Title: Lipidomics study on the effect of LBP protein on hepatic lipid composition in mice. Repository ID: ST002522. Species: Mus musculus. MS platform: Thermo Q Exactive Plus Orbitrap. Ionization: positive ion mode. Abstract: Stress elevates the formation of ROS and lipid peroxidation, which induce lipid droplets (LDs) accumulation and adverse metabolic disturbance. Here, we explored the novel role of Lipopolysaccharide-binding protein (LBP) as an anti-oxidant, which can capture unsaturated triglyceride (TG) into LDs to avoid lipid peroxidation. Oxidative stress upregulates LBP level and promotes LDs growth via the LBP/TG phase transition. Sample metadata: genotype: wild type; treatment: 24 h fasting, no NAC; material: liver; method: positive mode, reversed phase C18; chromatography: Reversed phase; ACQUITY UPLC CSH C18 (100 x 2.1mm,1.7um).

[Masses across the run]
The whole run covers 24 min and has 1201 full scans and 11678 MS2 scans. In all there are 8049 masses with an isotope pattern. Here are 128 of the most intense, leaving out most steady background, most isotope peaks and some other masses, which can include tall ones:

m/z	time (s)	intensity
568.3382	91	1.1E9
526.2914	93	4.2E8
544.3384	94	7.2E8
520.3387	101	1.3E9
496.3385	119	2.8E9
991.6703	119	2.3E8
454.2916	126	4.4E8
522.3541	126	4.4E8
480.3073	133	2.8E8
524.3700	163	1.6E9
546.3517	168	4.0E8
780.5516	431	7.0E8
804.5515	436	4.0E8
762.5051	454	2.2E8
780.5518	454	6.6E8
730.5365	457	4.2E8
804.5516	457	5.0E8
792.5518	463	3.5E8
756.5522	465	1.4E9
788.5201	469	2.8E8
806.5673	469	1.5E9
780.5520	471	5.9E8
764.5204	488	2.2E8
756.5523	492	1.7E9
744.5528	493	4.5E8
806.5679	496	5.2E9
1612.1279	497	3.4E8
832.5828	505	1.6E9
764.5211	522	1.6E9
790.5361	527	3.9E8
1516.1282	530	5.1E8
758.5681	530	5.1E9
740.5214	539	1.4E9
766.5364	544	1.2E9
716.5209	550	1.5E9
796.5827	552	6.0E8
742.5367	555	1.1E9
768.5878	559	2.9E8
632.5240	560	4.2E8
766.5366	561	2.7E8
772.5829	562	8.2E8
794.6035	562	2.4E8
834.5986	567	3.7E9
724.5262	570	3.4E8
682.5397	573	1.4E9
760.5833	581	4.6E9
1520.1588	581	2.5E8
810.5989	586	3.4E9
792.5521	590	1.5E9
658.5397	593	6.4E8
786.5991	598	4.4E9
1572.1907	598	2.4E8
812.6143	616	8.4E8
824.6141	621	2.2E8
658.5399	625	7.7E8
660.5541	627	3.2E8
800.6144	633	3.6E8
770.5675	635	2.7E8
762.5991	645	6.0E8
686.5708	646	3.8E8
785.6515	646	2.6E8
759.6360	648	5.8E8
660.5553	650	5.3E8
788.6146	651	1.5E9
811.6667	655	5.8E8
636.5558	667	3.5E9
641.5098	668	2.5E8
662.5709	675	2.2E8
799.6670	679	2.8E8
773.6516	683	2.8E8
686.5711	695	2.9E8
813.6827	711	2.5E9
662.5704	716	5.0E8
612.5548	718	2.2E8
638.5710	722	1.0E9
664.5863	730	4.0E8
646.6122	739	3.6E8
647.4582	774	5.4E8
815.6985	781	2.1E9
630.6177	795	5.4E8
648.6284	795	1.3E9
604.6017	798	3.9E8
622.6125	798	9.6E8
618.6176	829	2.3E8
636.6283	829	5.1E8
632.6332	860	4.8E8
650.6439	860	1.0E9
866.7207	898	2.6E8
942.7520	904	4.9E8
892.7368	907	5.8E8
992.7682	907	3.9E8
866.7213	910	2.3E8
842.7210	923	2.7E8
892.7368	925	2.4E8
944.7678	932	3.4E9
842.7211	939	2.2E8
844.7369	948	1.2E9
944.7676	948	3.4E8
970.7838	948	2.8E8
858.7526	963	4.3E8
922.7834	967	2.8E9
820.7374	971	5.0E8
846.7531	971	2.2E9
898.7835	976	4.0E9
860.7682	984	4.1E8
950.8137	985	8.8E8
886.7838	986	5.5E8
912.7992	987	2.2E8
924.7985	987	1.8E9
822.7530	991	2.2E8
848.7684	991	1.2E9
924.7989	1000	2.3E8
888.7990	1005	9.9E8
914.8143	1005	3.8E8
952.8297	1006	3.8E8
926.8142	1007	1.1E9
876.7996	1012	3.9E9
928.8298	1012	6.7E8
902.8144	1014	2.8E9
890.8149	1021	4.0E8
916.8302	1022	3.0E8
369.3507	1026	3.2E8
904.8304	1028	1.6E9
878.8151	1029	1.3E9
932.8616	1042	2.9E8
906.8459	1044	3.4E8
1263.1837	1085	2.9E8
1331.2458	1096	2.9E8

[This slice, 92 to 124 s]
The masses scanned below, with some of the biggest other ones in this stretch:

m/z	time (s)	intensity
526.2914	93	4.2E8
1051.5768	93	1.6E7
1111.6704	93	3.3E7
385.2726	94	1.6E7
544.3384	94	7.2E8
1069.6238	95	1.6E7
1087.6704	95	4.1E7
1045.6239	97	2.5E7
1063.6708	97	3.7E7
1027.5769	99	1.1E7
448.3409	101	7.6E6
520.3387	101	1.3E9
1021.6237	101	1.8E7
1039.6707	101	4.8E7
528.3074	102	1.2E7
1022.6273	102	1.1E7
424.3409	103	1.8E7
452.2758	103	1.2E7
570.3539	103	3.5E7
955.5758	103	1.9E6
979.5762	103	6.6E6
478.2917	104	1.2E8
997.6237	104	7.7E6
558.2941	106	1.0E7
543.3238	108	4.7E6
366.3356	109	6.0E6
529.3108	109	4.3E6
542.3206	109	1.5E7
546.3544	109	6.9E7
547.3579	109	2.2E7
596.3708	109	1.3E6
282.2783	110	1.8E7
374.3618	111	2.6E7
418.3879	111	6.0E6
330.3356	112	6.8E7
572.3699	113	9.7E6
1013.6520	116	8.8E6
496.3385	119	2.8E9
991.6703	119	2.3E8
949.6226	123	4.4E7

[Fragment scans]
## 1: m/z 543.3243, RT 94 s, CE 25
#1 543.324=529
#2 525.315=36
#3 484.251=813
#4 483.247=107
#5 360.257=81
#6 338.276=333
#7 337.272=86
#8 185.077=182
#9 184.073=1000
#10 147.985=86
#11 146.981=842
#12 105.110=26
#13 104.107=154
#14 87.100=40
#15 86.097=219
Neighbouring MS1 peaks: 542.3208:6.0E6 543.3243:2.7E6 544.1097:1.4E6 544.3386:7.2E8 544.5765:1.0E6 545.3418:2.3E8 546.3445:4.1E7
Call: Tentative composition C28H49NO7P+. What was isolated is the M+1 isotope of that ion.

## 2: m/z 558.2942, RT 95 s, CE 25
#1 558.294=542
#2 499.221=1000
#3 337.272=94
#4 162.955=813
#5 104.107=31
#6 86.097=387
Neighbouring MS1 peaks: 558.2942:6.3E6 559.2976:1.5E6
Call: C26H50KNO7P+; most likely C26H50NO7P as [M+K]+. No structure assigned. Estimated probability 0.75.
Annotated peaks: 86.097: C5H12N+; 162.955: C2H5KO4P+; 499.221: C23H41KO7P+ loss of C3H9N; 558.294: C26H50KNO7P+ precursor

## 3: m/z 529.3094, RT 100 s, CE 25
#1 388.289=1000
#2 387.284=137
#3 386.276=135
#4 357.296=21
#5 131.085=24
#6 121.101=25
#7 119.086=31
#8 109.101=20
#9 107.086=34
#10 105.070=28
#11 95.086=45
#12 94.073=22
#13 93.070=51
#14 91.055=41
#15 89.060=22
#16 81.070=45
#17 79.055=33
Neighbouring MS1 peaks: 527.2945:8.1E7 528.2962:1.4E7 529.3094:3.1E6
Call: Tentative composition C27H47NO7P+. What was isolated is the M+1 isotope of that ion. Estimated probability 0.80.

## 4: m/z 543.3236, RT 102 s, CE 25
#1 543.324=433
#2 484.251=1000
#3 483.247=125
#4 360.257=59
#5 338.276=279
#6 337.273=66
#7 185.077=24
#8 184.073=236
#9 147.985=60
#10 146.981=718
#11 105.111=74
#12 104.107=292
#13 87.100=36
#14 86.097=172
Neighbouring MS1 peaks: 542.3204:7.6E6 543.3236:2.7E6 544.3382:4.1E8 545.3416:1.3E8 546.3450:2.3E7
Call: The ion is C26H50NNaO7P+. Estimated probability 0.97. Class: Glycerophospholipids. What was isolated is the M+1 isotope of that ion.

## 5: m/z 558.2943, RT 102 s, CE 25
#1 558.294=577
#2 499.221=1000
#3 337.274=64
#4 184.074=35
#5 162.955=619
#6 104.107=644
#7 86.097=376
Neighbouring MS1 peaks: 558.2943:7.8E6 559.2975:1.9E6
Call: Probably LPC 18:2, C26H50NO7P, as [M+K]+. Estimated probability 0.81.
Annotated peaks: 86.097: C5H12N+; 104.107: C5H14NO+; 162.955: C2H5KO4P+; 337.274: C21H37O3+; 499.221: C23H41KO7P+ loss of C3H9N; 558.294: C26H50KNO7P+ precursor

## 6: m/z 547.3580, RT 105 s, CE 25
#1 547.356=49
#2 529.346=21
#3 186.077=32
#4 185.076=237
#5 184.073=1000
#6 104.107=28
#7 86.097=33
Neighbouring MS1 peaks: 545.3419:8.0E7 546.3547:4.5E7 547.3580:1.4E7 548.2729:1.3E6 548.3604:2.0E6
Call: Tentatively the lipid LPC 20:3 (C28H52NO7P, [M+H]+). What was isolated is the M+1 isotope of that ion. Estimated probability 0.68.

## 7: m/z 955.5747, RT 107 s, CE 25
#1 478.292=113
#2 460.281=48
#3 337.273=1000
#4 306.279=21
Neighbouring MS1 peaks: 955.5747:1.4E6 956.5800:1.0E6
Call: Tentative composition C46H89N2O14P2+. This ion alone may not settle the call.

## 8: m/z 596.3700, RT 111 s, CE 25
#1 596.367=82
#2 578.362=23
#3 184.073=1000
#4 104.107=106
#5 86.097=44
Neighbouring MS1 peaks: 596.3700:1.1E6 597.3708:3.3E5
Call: lysophosphatidylcholine; LPC 24:6; C32H54NO7P; [M+H]+.
Annotated peaks: 86.097: C5H12N+; 104.107: C5H14NO+; 184.073: C5H15NO4P+; 596.367: C32H55NO7P+ precursor

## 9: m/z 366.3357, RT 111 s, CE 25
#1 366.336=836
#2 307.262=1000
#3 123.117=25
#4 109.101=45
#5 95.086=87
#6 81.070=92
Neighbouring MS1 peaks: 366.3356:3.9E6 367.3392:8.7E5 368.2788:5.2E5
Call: C23H44NO2+; most likely C23H44NO2 as [M]+. No structure assigned. Estimated probability 0.89.
Annotated peaks: 81.070: C6H9+; 95.086: C7H11+; 109.101: C8H13+; 307.262: C20H35O2+ loss of C3H9N; 366.336: C23H44NO2+ precursor

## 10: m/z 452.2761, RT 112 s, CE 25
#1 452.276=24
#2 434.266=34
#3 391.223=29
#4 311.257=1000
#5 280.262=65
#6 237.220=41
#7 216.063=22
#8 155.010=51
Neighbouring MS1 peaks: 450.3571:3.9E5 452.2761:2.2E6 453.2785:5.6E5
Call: Fragments are those of a lysophosphatidylethanolamine. Mass fits LPE 16:1, C21H42NO7P, as [M+H]+.
Annotated peaks: 155.010: C3H8O5P+; 311.257: C19H35O3+ loss of C2H8NO4P; 452.276: C21H43NO7P+ precursor

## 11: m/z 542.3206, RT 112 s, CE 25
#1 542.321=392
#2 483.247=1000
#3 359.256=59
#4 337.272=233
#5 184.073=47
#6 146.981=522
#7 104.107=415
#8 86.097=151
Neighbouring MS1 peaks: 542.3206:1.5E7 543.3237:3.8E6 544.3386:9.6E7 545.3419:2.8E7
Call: C26H50NNaO7P+; most likely C26H50NO7P as [M+Na]+. No structure assigned. Estimated probability 0.98.
Annotated peaks: 86.097: C5H12N+; 104.107: C5H14NO+; 146.981: C2H5NaO4P+; 337.272: C19H38NaO3+; 359.256: C21H36NaO3+ loss of C5H14NO4P; 483.247: C23H41NaO7P+ loss of C3H9N; 542.321: C26H50NNaO7P+ precursor

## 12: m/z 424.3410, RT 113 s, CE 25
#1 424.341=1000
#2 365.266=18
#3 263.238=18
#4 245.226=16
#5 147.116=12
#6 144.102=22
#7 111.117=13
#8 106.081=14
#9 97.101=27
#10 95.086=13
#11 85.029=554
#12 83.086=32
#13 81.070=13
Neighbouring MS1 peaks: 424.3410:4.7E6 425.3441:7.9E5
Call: The ion is C25H46NO4+. Estimated probability 1.00.
Annotated peaks: 83.086: C6H11+; 85.029: C4H5O2+; 97.101: C7H13+; 144.102: C7H14NO2+; 424.341: C25H46NO4+ precursor

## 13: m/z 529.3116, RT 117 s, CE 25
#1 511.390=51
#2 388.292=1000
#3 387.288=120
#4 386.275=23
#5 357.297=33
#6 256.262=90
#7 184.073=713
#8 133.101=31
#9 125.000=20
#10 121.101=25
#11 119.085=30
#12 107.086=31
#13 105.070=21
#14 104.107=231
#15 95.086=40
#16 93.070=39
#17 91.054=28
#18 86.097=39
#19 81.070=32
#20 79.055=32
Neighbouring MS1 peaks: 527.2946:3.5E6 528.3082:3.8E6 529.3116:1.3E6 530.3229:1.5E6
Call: Tentative composition C27H47NO7P+. What was isolated is the M+1 isotope of that ion.

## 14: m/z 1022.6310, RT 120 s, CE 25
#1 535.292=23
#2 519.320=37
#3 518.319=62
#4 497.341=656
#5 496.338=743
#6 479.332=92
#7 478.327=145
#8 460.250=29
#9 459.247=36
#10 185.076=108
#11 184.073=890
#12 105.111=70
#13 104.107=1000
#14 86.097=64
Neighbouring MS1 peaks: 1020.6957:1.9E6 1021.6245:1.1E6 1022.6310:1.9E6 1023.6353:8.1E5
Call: Small ions: 104.107 C5H14NO+, 86.097 C5H12N+. Possible markers: 104.107 (choline). Formula: undetermined. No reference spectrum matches.

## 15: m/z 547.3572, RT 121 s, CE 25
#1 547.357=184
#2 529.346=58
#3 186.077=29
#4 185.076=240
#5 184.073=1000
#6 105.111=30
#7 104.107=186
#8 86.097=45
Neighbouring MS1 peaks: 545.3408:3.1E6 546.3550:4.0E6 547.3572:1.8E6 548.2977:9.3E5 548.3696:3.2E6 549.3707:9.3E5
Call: Tentatively the lipid LPC 20:3 (C28H52NO7P, [M+H]+). What was isolated is the M+1 isotope of that ion. Estimated probability 0.67.

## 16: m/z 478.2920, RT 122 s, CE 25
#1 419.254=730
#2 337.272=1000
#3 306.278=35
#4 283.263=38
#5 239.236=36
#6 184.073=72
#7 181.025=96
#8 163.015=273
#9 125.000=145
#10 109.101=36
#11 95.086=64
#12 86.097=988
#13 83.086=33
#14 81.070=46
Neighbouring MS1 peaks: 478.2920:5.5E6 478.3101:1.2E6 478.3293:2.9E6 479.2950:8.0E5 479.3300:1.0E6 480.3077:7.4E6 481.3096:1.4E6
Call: The ion is C23H45NO7P+.

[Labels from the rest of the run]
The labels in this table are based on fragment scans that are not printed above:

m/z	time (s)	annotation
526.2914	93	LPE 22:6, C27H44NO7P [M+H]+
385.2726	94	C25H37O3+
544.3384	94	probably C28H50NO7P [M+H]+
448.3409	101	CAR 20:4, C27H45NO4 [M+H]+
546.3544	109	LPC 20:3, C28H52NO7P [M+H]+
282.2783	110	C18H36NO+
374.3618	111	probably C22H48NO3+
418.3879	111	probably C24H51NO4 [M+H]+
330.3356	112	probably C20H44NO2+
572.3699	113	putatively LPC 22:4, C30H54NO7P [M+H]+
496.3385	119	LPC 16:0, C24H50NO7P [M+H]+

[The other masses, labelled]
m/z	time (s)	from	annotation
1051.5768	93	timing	probably [2M+H]+ of the molecule that gives 526.2914 (LPE 22:6)
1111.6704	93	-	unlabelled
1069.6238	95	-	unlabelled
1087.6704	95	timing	probably [2M+H]+ of the molecule that gives 544.3384 (C28H50NO7P)
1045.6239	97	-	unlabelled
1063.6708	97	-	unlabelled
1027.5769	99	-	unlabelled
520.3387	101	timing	probably [M+H]+ of the molecule that gives 558.2941 (likely LPC 18:2)
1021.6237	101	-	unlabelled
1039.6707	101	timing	probably [2M+H]+ of the molecule that gives 558.2941 (likely LPC 18:2)
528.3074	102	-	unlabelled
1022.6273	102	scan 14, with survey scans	probably an isotope peak of 1021.6237
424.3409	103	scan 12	C25H46NO4+
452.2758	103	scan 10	LPE 16:1, C21H42NO7P [M+H]+
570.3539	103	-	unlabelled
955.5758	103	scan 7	tentatively C46H89N2O14P2+
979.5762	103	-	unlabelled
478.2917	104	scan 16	probably C23H45NO7P+
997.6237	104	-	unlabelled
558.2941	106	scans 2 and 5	likely LPC 18:2, C26H50NO7P [M+K]+
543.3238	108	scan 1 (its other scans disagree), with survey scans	probably an isotope peak of 542.3206
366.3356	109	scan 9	probably C23H44NO2 [M]+
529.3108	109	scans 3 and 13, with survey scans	probably an isotope peak of 528.3074
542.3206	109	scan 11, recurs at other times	probably C26H50NO7P [M+Na]+ (perhaps background, or a peak's tail)
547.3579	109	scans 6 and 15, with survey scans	probably an isotope peak of 546.3544
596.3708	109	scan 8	LPC 24:6, C32H54NO7P [M+H]+
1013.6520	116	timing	probably [2M+Na]+ of the molecule that gives 496.3385 (LPC 16:0)
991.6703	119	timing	probably [2M+H]+ of the molecule that gives 496.3385 (LPC 16:0)
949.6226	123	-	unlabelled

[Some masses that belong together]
- At 93 s, 2 masses probably come from one molecule, LPE 22:6 (C27H44NO7P): 526.2914 [M+H]+ and 1051.5768 [2M+H]+.
- At 94 s, 2 masses probably come from one molecule, C28H50NO7P: 544.3384 [M+H]+ and 1087.6704 [2M+H]+.
- At 106 s, 3 masses probably come from one molecule, likely LPC 18:2 (C26H50NO7P): 558.2941 [M+K]+, 520.3387 [M+H]+ and 1039.6707 [2M+H]+.
- At 119 s, 3 masses probably come from one molecule, LPC 16:0 (C24H50NO7P): 496.3385 [M+H]+, 991.6703 [2M+H]+ and 1013.6520 [2M+Na]+.